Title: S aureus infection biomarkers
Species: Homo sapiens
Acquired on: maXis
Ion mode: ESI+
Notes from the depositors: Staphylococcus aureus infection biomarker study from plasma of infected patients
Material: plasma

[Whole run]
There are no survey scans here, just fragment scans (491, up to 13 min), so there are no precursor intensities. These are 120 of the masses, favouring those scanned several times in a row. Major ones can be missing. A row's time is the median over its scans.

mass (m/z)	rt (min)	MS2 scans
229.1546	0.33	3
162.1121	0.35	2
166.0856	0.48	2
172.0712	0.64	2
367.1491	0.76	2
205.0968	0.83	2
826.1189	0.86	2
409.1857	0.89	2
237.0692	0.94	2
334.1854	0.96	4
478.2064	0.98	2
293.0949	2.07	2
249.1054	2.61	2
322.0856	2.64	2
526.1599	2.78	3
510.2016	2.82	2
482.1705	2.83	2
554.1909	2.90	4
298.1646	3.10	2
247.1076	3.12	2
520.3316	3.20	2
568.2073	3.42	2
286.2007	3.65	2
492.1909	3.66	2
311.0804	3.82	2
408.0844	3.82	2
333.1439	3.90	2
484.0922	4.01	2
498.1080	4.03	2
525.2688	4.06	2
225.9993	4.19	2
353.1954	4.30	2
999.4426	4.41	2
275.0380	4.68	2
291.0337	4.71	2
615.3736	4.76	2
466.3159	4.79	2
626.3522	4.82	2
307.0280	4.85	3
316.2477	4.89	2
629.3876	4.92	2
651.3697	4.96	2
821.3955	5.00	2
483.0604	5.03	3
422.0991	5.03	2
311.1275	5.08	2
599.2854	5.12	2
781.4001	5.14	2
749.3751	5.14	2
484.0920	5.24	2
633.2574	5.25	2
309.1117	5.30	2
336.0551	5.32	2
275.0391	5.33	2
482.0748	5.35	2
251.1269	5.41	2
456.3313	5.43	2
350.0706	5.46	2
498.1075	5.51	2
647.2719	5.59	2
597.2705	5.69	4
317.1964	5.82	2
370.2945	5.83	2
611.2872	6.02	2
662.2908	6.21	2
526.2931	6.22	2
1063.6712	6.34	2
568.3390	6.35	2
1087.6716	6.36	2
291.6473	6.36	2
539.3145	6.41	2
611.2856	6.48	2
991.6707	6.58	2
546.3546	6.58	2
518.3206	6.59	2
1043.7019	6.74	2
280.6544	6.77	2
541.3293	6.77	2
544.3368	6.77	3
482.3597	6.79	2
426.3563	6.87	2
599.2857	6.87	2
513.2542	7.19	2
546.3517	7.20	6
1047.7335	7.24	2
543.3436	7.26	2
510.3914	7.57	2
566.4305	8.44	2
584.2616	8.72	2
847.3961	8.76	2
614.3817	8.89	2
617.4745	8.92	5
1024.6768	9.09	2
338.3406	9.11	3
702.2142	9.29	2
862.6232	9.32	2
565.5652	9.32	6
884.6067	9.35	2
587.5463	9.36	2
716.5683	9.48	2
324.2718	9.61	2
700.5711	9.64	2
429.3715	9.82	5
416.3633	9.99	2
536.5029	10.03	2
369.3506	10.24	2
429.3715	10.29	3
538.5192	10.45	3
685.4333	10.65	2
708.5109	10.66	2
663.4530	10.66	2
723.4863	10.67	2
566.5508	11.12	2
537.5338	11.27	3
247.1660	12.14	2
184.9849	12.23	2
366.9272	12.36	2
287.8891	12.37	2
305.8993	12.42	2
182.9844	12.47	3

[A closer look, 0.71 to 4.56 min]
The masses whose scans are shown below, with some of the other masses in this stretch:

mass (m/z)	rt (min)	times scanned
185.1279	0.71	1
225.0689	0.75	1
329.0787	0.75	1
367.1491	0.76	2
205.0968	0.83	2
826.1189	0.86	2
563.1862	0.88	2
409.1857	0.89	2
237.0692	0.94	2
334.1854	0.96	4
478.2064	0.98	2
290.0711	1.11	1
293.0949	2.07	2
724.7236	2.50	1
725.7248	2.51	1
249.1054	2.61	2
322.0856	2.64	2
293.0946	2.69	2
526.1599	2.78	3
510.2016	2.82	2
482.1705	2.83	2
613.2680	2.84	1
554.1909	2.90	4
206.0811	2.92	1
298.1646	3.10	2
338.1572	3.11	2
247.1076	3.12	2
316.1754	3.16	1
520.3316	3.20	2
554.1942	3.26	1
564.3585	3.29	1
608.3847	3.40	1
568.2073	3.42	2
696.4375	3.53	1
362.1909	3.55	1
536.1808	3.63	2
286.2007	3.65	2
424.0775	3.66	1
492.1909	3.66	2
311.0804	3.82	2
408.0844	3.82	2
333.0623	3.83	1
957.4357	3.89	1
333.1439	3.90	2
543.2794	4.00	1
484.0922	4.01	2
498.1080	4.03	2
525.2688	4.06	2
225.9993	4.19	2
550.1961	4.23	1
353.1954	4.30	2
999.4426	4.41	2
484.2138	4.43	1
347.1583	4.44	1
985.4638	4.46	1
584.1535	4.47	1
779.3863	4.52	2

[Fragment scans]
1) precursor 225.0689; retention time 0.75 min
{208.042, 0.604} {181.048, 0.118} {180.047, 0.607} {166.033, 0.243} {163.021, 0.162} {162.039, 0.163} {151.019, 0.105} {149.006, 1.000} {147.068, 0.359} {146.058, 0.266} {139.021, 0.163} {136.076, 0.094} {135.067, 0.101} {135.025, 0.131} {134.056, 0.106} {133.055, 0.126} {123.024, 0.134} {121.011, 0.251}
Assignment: Ion C10H13N2O2S+, likely [M+H]+ of C10H12N2O2S; structure open.
Ranked candidates for C10H12N2O2S [M+H]+:
  6% NCCc1cc(O)c2c(c1)SCC(=O)N2 (in silico)
  4% NCCc1cc(O)c2c(c1)SC(=O)CN2 (in silico)
  3% NCCc1ccc(O)c2c1SC(C=O)N2
  3% NCCc1ccc(O)c2c1SCC(=O)N2 (in silico)
  84% not listed
Annotated peaks:
  208.042 C10H10NO2S+ (loss of NH3)
  180.047 C9H10NOS+ (loss of CH3NO)
  163.021 C9H7OS+ (loss of CH6N2O)
  149.006 C8H5OS+ (loss of C2H8N2O)
  147.068 C9H9NO+•
  139.021 C7H7OS+ (loss of C3H6N2O)
  136.076 C8H10NO+ (loss of C2H3NOS)
  135.067 C8H9NO+•
  135.025 C8H7S+ (loss of C2H6N2O2)
  121.011 C7H5S+

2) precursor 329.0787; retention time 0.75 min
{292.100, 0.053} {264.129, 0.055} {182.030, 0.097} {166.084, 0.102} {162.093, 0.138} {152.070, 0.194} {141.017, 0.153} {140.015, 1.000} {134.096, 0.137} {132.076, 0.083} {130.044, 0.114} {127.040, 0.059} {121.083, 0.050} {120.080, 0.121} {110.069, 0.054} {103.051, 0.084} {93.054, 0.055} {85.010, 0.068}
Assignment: Fragments with one fitting formula: 134.096 C9H12N+, 120.080 C8H10N+, 93.054 C3H9O3+. No formula scored well. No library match.

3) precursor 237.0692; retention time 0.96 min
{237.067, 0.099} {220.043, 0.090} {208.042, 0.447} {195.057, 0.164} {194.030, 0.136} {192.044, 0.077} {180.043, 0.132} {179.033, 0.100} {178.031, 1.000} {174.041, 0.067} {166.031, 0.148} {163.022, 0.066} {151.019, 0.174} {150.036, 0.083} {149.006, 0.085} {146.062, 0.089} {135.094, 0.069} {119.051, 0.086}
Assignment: Ion C11H13N2O2S+, likely [M+H]+ of C11H12N2O2S; structure open.
Annotated peaks:
  237.067 C11H13N2O2S+ precursor
  220.043 C11H10NO2S+ (loss of NH3)
  208.042 C10H10NO2S+ (loss of CH3N)
  178.031 C9H8NOS+ (loss of C2H5NO)
  166.031 C8H8NOS+ (loss of C3H5NO)
  150.036 C8H8NS+ (loss of C3H5NO2)
  149.006 C8H5OS+ (loss of C3H8N2O)

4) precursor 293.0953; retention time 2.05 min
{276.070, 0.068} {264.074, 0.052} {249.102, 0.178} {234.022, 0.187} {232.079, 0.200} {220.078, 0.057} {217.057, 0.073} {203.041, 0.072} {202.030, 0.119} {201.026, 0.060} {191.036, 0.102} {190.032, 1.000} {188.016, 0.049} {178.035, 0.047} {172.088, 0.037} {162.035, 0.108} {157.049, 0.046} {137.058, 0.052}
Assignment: Mass differences fit C3H9N to 234.022. Ranked ion formulas (unconfirmed): C14H17N2O3S+ 0.76. Top candidate: [M+H]+ of C14H16N2O3S. If C14H17N2O3S+: assigned ions: 234.022 C11H8NO3S+, 232.079 C13H14NOS+, 220.078 C12H14NOS+, 202.030 C11H8NOS+, 190.032 C10H8NOS+, 188.016 C10H6NOS+, 137.058 C8H9O2+. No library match.

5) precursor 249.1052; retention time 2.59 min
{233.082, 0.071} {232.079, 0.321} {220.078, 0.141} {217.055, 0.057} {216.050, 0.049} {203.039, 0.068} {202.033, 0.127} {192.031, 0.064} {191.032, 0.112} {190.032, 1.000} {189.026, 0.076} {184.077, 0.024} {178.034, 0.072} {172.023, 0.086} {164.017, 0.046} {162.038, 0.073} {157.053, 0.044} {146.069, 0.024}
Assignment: Ion C13H17N2OS+, likely [M+H]+ of C13H16N2OS; structure open.
Annotated peaks:
  232.079 C13H14NOS+ (loss of NH3)
  220.078 C12H14NOS+ (loss of CH3N)
  190.032 C10H8NOS+ (loss of C3H9N)
  164.017 C8H6NOS+ (loss of C5H11N)

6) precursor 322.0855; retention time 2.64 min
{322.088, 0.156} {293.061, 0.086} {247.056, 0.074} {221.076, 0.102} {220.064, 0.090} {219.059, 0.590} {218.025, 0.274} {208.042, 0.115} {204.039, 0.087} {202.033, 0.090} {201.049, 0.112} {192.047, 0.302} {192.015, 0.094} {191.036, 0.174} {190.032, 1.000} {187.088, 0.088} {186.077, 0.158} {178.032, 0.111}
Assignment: Best ion formula, uncertain: C14H16N3O4S+.

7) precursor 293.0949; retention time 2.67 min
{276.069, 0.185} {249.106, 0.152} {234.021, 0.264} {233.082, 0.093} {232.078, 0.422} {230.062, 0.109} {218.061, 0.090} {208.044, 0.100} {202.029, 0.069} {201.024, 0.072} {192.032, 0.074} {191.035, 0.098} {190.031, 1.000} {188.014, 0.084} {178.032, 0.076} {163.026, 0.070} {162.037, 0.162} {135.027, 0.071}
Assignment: C14H17N2O3S+ fits the precursor's mass; [M+H]+ of C14H16N2O3S. Structure not assigned.
Annotated peaks:
  276.069 C14H14NO3S+ (loss of NH3)
  249.106 C13H17N2OS+ (loss of CO2)
  234.021 C11H8NO3S+ (loss of C3H9N)
  232.078 C13H14NOS+ (loss of CH3NO2)
  230.062 C13H12NOS+ (loss of CH5NO2)
  190.031 C10H8NOS+
  178.032 C9H8NOS+
  162.037 C9H8NS+
  135.027 C8H7S+

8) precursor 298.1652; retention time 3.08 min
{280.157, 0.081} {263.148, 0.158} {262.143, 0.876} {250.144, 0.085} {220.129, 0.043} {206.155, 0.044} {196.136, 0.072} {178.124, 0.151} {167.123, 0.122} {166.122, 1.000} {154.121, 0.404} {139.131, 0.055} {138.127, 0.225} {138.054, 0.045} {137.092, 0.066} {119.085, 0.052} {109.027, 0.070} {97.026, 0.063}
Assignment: Composition C15H24NO5+; not identified further.
Annotated peaks:
  262.143 C15H20NO3+ (loss of 2 H2O)
  166.122 C10H16NO+
  154.121 C9H16NO+
  138.127 C9H16N+
  138.054 C7H8NO2+
  119.085 C9H11+
  109.027 C6H5O2+

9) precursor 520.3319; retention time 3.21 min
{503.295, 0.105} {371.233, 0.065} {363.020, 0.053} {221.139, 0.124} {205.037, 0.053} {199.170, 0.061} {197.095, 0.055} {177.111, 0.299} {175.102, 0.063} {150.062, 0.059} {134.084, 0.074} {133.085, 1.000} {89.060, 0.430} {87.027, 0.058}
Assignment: Likely undecaethylene glycol, OCCOCCOCCOCCOCCOCCOCCOCCOCCOCCOCCO (C22H46O12, [M+NH4]+). Likely class: Organooxygen compounds. A better scan would help confirm this.
Ranked candidates for C22H46O12 [M+NH4]+:
  90% undecaethylene glycol, OCCOCCOCCOCCOCCOCCOCCOCCOCCOCCOCCO
  10% not listed
Annotated peaks:
  221.139 C13H19NO2+•
  197.095 C14H13O+
  177.111 C8H17O4+ (piece *CCOCCOCCOCCO)
  133.085 C6H13O3+ (piece *CCOCCOCCO)
  89.060 C4H9O2+ (piece *CCOCCO)

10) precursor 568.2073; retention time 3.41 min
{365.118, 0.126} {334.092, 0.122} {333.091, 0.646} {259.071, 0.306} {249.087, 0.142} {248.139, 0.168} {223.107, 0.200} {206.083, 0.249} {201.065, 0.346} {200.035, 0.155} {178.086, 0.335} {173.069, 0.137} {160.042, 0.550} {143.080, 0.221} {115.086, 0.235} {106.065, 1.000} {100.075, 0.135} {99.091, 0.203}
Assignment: Best ion formula, uncertain: C24H34N5O9S+.
Annotated peaks:
  333.091 C12H17N2O9+
  249.087 C12H13N2O4+
  248.139 C13H18N3O2+
  223.107 C11H15N2O3+
  178.086 C10H12NO2+
  173.069 C8H7N5+•
  160.042 C6H10NO2S+
  115.086 C5H11N2O+
  106.065 C7H8N+
  100.075 C5H10NO+
  99.091 C5H11N2+

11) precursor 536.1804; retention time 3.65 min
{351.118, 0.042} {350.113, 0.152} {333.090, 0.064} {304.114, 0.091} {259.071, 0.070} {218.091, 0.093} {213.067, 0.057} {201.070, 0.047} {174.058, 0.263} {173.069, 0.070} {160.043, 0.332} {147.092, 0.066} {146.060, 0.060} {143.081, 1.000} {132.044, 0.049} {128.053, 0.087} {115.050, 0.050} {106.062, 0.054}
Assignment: Tentatively CCN1CCN(C(=O)NC(C(=O)NC(C(=O)O)C2NC(C(=O)O)C(C)(C)S2)c2ccccc2)C(=O)C1=O or a related isomer (C23H29N5O8S, [M+H]+). Likely class: Carboxylic acids and derivatives.
Annotated peaks:
  218.091 C11H12N3O2+
  201.070 C16H9+
  174.058 C7H12NO2S+
  160.043 C6H10NO2S+
  147.092 C9H11N2+
  146.060 C9H8NO+
  143.081 C6H11N2O2+
  132.044 C8H6NO+
  128.053 C6H10NS+
  115.050 C4H7N2O2+

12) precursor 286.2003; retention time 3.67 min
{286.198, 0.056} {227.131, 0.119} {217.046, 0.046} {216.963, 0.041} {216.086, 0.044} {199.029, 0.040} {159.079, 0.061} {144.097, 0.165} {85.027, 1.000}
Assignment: Composition C15H28NO4+; not identified further. A better scan would help confirm this.
Annotated peaks:
  286.198 C15H28NO4+ precursor
  85.027 C4H5O2+

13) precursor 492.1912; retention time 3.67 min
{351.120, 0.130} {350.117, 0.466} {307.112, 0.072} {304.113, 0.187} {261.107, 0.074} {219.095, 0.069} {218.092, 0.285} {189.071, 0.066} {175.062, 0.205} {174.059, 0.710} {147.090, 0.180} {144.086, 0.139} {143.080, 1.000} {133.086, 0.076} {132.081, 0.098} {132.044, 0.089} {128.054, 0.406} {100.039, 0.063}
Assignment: Likely CCN1CCN(C(=O)NC(C(=O)NCC2NC(C(=O)O)C(C)(C)S2)c2ccccc2)C(=O)C1=O (C22H29N5O6S, [M+H]+). Likely class: Carboxylic acids and derivatives.
Ranked candidates for C22H29N5O6S [M+H]+:
  74% CCN1CCN(C(=O)NC(C(=O)NCC2NC(C(=O)O)C(C)(C)S2)c2ccccc2)C(=O)C1=O
  26% not listed
Annotated peaks:
  304.113 C20H18NS+
  261.107 C10H17N2O6+
  218.092 C11H12N3O2+
  143.080 C6H11N2O2+ (piece *N1CCN(CC)C(=O)C1=O)
  132.081 C9H10N+
  132.044 C8H6NO+
  100.039 C4H6NO2+

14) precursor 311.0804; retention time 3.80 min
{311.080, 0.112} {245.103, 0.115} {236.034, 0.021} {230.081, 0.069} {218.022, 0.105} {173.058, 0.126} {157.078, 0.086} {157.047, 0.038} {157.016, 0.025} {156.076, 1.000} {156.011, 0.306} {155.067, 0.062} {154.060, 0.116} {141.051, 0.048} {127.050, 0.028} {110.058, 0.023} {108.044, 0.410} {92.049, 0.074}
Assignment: Likely Sulfadimethoxine, COc1cc(NS(=O)(=O)c2ccc(N)cc2)nc(OC)n1 (C12H14N4O4S, [M+H]+). Likely class: Benzene and substituted derivatives.
Ranked candidates for C12H14N4O4S [M+H]+:
  78% Sulfadimethoxine, COc1cc(NS(=O)(=O)c2ccc(N)cc2)nc(OC)n1
  9% sulphamoprine, COc1cc(OC)nc(NS(=O)(=O)c2ccc(N)cc2)n1
  5% Sulfadoxine, COc1ncnc(NS(=O)(=O)c2ccc(N)cc2)c1OC
  8% not listed
Annotated peaks:
  311.080 C12H15N4O4S+ precursor
  245.103 C12H13N4O2+ (loss of H2O2S)
  218.022 C6H8N3O4S+ (piece *S(=O)(=O)Nc1cc(OC)nc(OC)n1)
  173.058 C9H7N3O+•
  156.076 C6H10N3O2+ (piece *Nc1cc(OC)nc(OC)n1)
  156.011 C6H6NO2S+ (piece *S(=O)(=O)c1ccc(N)cc1)
  154.060 C6H8N3O2+ (piece *Nc1cc(OC)nc(OC)n1)
  108.044 C6H6NO+
  92.049 C6H6N+ (piece *c1ccc(N)cc1)

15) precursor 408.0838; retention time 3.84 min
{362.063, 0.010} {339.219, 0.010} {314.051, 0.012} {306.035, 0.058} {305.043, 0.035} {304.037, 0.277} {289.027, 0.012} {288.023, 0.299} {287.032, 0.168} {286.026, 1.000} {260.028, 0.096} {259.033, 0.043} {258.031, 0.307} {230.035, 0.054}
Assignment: [M+H]+ of C19H18ClNO7; best candidate, uncertain: CCOC(=O)c1c(COCC(=O)O)nc(C)c(C(=O)O)c1-c1ccccc1Cl. Likely class: Benzene and substituted derivatives.
Ranked candidates for C19H18ClNO7 [M+H]+:
  50% CCOC(=O)c1c(COCC(=O)O)nc(C)c(C(=O)O)c1-c1ccccc1Cl
  50% not listed
Annotated peaks:
  306.035 C11H13ClNO7+
  304.037 C15H11ClNO4+
  286.026 C15H9ClNO3+
  258.031 C14H9ClNO2+
  230.035 C13H9ClNO+

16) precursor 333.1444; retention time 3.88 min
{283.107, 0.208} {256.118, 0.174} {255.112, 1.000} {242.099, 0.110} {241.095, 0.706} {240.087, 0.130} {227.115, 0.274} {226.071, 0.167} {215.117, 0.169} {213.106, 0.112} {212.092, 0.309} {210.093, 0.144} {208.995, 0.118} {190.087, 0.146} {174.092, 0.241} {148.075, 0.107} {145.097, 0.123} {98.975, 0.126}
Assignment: Best ion formula, uncertain: C17H21N2O5+.
Annotated peaks:
  283.107 C16H15N2O3+
  255.112 C15H15N2O2+ (loss of C2H6O3)
  240.087 C11H14NO5+ (loss of C6H7N)
  227.115 C11H17NO4+•
  226.071 C10H12NO5+
  215.117 C13H15N2O+
  212.092 C10H14NO4+
  174.092 C11H12NO+
  148.075 C9H10NO+
  145.097 C6H13N2O2+

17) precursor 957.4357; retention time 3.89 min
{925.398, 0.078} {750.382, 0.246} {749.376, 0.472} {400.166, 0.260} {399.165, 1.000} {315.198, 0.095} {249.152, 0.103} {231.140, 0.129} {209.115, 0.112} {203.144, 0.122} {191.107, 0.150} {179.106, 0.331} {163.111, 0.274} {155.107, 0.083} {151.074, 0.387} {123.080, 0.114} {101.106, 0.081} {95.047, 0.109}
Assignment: Ion C47H65N4O17+, likely [M+H]+ of C47H64N4O17; structure open.
Ranked candidates for C47H64N4O17 [M+H]+:
  12% COC1C=COC2(C)Oc3c(C)c(O)c4c(O)c(c(C=NN5CCN(C)CC5)c(O)c4c3C2=O)NC(=O)C(C)=CC=CC(C)C(O)C(C)C(O)C(C)C(OC2OC(C(=O)O)C(O)C(O)C2O)C1C (in silico)
  88% not listed
Annotated peaks:
  750.382 C42H56NO11+
  399.165 C20H23N4O5+
  209.115 C10H15N3O2+•
  191.107 C12H15O2+
  179.106 C11H15O2+
  163.111 C11H15O+
  151.074 C9H11O2+
  123.080 C8H11O+
  95.047 C4H5N3+•

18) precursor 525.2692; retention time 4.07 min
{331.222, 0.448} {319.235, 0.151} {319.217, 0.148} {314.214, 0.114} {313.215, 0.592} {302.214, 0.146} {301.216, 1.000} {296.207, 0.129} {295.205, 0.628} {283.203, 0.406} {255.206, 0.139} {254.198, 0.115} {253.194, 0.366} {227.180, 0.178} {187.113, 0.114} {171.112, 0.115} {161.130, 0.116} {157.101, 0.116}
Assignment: Ion C27H41O10+, likely [M+H]+ of C27H40O10; structure open. Likely class: Steroids and steroid derivatives. A better scan would help confirm this.
Ranked candidates:
  14% CC12CC(=O)C3C(CCC4CC(OC5OC(C(=O)O)C(O)C(O)C5O)CCC43C)C1CCC2C(=O)CO as [M+H]+
  9% Cortolone-3-glucuronide, CC12CC(OC3OC(C(=O)O)C(O)C(O)C3O)CCC1CCC1C2C(=O)CC2(C)C1CCC2(O)C(O)CO as [M+H-H2O]+
  8% CC12CC(=O)C3C(CCC4CC(O)CCC43C)C1CCC2C(=O)COC1OC(C(=O)O)C(O)C(O)C1O as [M+H]+
  69% not listed
Annotated peaks:
  313.215 C21H29O2+
  301.216 C20H29O2+
  295.205 C21H27O+
  283.203 C20H27O+
  253.194 C19H25+
  227.180 C17H23+
  157.101 C12H13+

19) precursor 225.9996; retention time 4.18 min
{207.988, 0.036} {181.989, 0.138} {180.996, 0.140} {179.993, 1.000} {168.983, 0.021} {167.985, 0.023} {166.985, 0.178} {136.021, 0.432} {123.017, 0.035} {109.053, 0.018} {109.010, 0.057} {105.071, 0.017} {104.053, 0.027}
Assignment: Likely 2-(1,3-benzothiazol-2-ylsulfanyl)acetic acid, O=C(O)CSc1nc2ccccc2s1 (C9H7NO2S2, [M+H]+). Likely class: Benzothiazoles.
Ranked candidates for C9H7NO2S2 [M+H]+:
  74% 2-(1,3-benzothiazol-2-ylsulfanyl)acetic acid, O=C(O)CSc1nc2ccccc2s1
  26% not listed
Annotated peaks:
  179.993 C8H6NS2+ (loss of CH2O2)
  166.985 C7H5NS2+•
  136.021 C7H6NS+ (piece *c1nc2ccccc2s1)
  109.010 C6H5S+

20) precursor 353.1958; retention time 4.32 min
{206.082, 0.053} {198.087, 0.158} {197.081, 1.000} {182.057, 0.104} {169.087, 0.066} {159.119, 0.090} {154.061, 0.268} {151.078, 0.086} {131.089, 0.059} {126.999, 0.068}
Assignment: Ranked ion formulas (unconfirmed): C20H25N4O2+ 0.09. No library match.

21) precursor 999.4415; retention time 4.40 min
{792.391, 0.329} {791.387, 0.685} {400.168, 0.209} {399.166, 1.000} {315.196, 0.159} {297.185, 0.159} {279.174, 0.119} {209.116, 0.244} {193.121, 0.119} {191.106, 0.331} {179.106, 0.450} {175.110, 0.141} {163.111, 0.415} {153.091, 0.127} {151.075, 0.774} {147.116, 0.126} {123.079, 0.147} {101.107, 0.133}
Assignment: Ion C49H67N4O18+, likely [M+H]+ of C49H66N4O18; structure open. Likely class: Naphthofurans.
Ranked candidates for C49H66N4O18 [M+H]+:
  10% COC1C=COC2(C)Oc3c(C)c(O)c4c(OC5OC(C(=O)O)C(O)C(O)C5O)c(c(C=NN5CCN(C)CC5)c(O)c4c3C2=O)NC(=O)C(C)=CC=CC(C)C(O)C(C)C(O)C(C)C(OC(C)=O)C1C
  4% COC1C=COC2(C)Oc3c(C)c(OC4OC(C(=O)O)C(O)C(O)C4O)c4c(O)c(c(C=NN5CCN(C)CC5)c(O)c4c3C2=O)NC(=O)C(C)=CC=CC(C)C(O)C(C)C(O)C(C)C(OC(C)=O)C1C
  3% COC1C=COC2(C)Oc3c(C)c(O)c4c(O)c(c(C=NN5CCN(C)CC5)c(OC5OC(C(=O)O)C(O)C(O)C5O)c4c3C2=O)NC(=O)C(C)=CC=CC(C)C(O)C(C)C(O)C(C)C(OC(C)=O)C1C
  3% COC1C=COC2(C)Oc3c(C)c(O)c4c(O)c(c(C=NN5CCN(C)CC5)c(O)c4c3C2=O)NC(=O)C(C)=CC=CC(C)C(O)C(C)C(OC2OC(C(=O)O)C(O)C(O)C2O)C(C)C(OC(C)=O)C1C (in silico)
  80% not listed
Annotated peaks:
  399.166 C20H23N4O5+
  315.196 C23H25N+•
  297.185 C20H25O2+
  279.174 C20H23O+
  209.116 C12H17O3+
  193.121 C12H17O2+
  191.106 C12H15O2+
  179.106 C11H15O2+
  175.110 C12H15O+
  163.111 C11H15O+
  153.091 C9H13O2+
  151.075 C9H11O2+
  147.116 C11H15+
  123.079 C8H11O+
  101.107 C5H13N2+

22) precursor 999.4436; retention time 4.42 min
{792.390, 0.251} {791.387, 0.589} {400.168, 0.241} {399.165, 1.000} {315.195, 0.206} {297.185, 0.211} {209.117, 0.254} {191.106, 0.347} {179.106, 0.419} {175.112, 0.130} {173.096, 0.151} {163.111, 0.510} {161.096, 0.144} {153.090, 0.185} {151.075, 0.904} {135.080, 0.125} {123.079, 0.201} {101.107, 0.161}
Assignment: Ion C49H67N4O18+, likely [M+H]+ of C49H66N4O18; structure open. Likely class: Naphthofurans.
Ranked candidates for C49H66N4O18 [M+H]+:
  10% COC1C=COC2(C)Oc3c(C)c(O)c4c(OC5OC(C(=O)O)C(O)C(O)C5O)c(c(C=NN5CCN(C)CC5)c(O)c4c3C2=O)NC(=O)C(C)=CC=CC(C)C(O)C(C)C(O)C(C)C(OC(C)=O)C1C
  4% COC1C=COC2(C)Oc3c(C)c(OC4OC(C(=O)O)C(O)C(O)C4O)c4c(O)c(c(C=NN5CCN(C)CC5)c(O)c4c3C2=O)NC(=O)C(C)=CC=CC(C)C(O)C(C)C(O)C(C)C(OC(C)=O)C1C
  3% COC1C=COC2(C)Oc3c(C)c(O)c4c(O)c(c(C=NN5CCN(C)CC5)c(OC5OC(C(=O)O)C(O)C(O)C5O)c4c3C2=O)NC(=O)C(C)=CC=CC(C)C(O)C(C)C(O)C(C)C(OC(C)=O)C1C
  3% COC1C=COC2(C)Oc3c(C)c(O)c4c(O)c(c(C=NN5CCN(C)CC5)c(O)c4c3C2=O)NC(=O)C(C)=CC=CC(C)C(O)C(C)C(OC2OC(C(=O)O)C(O)C(O)C2O)C(C)C(OC(C)=O)C1C (in silico)
  80% not listed
Annotated peaks:
  315.195 C20H27O3+
  297.185 C20H25O2+
  209.117 C12H17O3+
  191.106 C12H15O2+
  179.106 C11H15O2+
  175.112 C12H15O+
  173.096 C12H13O+
  163.111 C11H15O+
  161.096 C11H13O+
  153.090 C9H13O2+
  151.075 C9H11O2+
  135.080 C9H11O+
  123.079 C8H11O+
  101.107 C5H13N2+

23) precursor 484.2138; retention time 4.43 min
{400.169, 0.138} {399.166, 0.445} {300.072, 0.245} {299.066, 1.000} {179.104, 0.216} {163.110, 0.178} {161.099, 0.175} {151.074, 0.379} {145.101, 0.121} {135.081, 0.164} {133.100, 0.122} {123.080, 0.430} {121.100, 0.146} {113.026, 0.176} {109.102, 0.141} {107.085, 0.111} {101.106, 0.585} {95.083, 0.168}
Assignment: Fragments with one fitting formula: 145.101 C11H13+, 133.100 C10H13+, 121.100 C9H13+, 107.085 C8H11+, 101.106 C5H13N2+. No formula scored well. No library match.

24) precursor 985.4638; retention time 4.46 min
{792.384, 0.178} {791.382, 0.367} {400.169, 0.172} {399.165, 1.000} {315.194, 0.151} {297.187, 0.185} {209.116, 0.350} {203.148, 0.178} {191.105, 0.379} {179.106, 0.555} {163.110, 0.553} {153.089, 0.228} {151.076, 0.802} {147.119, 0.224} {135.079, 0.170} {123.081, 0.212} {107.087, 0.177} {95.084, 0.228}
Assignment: Fragments with one fitting formula: 95.084 C7H11+. No formula scored well. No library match.

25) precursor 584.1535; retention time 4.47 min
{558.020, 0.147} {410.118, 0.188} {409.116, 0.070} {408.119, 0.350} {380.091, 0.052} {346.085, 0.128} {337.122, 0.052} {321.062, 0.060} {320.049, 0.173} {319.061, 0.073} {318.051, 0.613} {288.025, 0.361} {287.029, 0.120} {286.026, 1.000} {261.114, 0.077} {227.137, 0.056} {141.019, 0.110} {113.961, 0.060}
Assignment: Ion C26H31ClNO12+, likely [M+H]+ of C26H30ClNO12; structure open. Likely class: Organooxygen compounds.
Ranked candidates for C26H30ClNO12 [M+H]+:
  11% CCOC(=O)c1c(COCCOC2OC(C(=O)O)C(O)C(O)C2O)nc(C)c(C(=O)OC)c1-c1ccccc1Cl (in silico)
  89% not listed
Annotated peaks:
  408.119 C20H23ClNO6+
  337.122 C24H17O2+
  318.051 C16H13ClNO4+
  288.025 C11H11ClNO6+
  286.026 C15H9ClNO3+
  141.019 C6H5O4+

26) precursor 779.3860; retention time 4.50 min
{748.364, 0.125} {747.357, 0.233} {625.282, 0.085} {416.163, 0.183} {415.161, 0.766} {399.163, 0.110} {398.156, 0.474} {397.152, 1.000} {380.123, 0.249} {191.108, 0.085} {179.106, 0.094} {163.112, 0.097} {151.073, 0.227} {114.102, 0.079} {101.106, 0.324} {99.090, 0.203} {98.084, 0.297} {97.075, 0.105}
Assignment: Likely COC1C=COC2(C)Oc3c(C)c(O)c4c(c3C2=O)C(=O)C(C=NN2CCN(C)CC2)=C(NC(=O)C(C)=CC=CC(C)C(O)C(C)C(O)C(C)C(O)C1C)C4=O (C41H54N4O11, [M+H]+).
Ranked candidates for C41H54N4O11 [M+H]+:
  72% COC1C=COC2(C)Oc3c(C)c(O)c4c(c3C2=O)C(=O)C(C=NN2CCN(C)CC2)=C(NC(=O)C(C)=CC=CC(C)C(O)C(C)C(O)C(C)C(O)C1C)C4=O
  28% not listed
Annotated peaks:
  748.364 C40H52N4O10+•
  747.357 C40H51N4O10+ (loss of CH4O)
  625.282 C32H41N4O9+
  397.152 C25H21N2O3+
  380.123 C20H18N3O5+
  179.106 C11H15O2+
  163.112 C11H15O+
  151.073 C7H9N3O+•
  114.102 C5H12N3+
  97.075 C5H9N2+

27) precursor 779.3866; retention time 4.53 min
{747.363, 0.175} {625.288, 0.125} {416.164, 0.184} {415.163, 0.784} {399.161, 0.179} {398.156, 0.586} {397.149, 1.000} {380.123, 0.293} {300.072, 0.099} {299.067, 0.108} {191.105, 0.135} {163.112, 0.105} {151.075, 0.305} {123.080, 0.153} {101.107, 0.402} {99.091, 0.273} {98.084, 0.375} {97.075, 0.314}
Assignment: Likely COC1C=COC2(C)Oc3c(C)c(O)c4c(c3C2=O)C(=O)C(C=NN2CCN(C)CC2)=C(NC(=O)C(C)=CC=CC(C)C(O)C(C)C(O)C(C)C(O)C1C)C4=O (C41H54N4O11, [M+H]+).
Ranked candidates for C41H54N4O11 [M+H]+:
  72% COC1C=COC2(C)Oc3c(C)c(O)c4c(c3C2=O)C(=O)C(C=NN2CCN(C)CC2)=C(NC(=O)C(C)=CC=CC(C)C(O)C(C)C(O)C(C)C(O)C1C)C4=O
  28% not listed
Annotated peaks:
  625.288 C34H43NO10+•
  415.163 C25H23N2O4+
  380.123 C20H18N3O5+
  299.067 C15H11N2O5+
  191.105 C10H13N3O+•
  163.112 C11H15O+
  151.075 C9H11O2+
  123.080 C8H11O+
  101.107 C5H13N2+ (piece *N1CCN(C)CC1)
  99.091 C5H11N2+ (piece *N1CCN(C)CC1)
  97.075 C5H9N2+

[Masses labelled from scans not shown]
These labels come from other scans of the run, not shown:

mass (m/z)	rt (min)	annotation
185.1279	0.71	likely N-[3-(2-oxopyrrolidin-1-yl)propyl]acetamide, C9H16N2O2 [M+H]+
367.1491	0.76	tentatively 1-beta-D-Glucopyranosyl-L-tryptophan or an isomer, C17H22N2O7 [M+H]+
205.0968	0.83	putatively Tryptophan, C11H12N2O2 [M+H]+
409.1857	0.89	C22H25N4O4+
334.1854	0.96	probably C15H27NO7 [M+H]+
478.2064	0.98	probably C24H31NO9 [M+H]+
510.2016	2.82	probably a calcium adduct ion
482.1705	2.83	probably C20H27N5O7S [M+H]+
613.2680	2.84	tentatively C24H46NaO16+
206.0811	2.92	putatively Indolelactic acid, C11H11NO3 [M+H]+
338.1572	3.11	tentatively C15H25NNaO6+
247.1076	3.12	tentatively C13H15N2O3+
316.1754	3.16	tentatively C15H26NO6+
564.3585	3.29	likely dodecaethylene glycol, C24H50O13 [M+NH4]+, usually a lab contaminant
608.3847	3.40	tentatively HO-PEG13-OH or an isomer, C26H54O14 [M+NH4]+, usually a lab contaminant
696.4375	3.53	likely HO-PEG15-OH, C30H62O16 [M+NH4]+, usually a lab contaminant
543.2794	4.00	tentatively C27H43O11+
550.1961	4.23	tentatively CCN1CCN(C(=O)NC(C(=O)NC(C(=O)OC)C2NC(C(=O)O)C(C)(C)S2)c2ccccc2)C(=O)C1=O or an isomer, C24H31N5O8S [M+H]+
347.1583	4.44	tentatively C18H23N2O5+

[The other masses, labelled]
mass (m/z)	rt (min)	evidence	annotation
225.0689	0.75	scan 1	probably C10H12N2O2S [M+H]+
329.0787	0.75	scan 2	unlabelled
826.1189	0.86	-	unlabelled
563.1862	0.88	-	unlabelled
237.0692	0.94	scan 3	probably C11H12N2O2S [M+H]+
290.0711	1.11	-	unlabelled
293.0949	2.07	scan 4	unlabelled
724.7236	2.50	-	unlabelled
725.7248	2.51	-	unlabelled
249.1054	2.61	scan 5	probably C13H16N2OS [M+H]+
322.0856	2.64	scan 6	tentatively C14H16N3O4S+
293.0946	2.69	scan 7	probably C14H16N2O3S [M+H]+
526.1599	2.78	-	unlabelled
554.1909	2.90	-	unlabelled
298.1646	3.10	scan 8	C15H24NO5+
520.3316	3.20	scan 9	likely undecaethylene glycol, C22H46O12 [M+NH4]+, usually a lab contaminant
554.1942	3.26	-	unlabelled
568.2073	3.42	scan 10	tentatively C24H34N5O9S+
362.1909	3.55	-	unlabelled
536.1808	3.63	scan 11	tentatively CCN1CCN(C(=O)NC(C(=O)NC(C(=O)O)C2NC(C(=O)O)C(C)(C)S2)c2ccccc2)C(=O)C1=O or an isomer, C23H29N5O8S [M+H]+
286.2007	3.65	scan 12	probably C15H28NO4+
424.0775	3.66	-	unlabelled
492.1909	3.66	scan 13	likely CCN1CCN(C(=O)NC(C(=O)NCC2NC(C(=O)O)C(C)(C)S2)c2ccccc2)C(=O)C1=O, C22H29N5O6S [M+H]+
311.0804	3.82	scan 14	likely Sulfadimethoxine, C12H14N4O4S [M+H]+, often an added standard
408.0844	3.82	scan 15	tentatively CCOC(=O)c1c(COCC(=O)O)nc(C)c(C(=O)O)c1-c1ccccc1Cl, C19H18ClNO7 [M+H]+
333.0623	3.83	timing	probably [M+Na]+ of the molecule that gives 311.0804 (likely Sulfadimethoxine), often an added standard
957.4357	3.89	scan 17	probably C47H64N4O17 [M+H]+
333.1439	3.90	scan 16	tentatively C17H21N2O5+
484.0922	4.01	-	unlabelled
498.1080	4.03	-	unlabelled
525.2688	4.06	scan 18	probably C27H40O10 [M+H]+
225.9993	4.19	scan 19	likely 2-(1,3-benzothiazol-2-ylsulfanyl)acetic acid, C9H7NO2S2 [M+H]+, usually a lab contaminant
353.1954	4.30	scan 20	unlabelled
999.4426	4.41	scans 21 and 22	probably C49H66N4O18 [M+H]+
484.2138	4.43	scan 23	unlabelled
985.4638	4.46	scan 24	unlabelled
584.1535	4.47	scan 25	probably C26H30ClNO12 [M+H]+
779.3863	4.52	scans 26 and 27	likely COC1C=COC2(C)Oc3c(C)c(O)c4c(c3C2=O)C(=O)C(C=NN2CCN(C)CC2)=C(NC(=O)C(C)=CC=CC(C)C(O)C(C)C(O)C(C)C(O)C1C)C4=O, C41H54N4O11 [M+H]+

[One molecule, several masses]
- At 3.82 min, 2 masses probably come from one molecule, likely Sulfadimethoxine (C12H14N4O4S), often an added standard: 311.0804 [M+H]+ and 333.0623 [M+Na]+.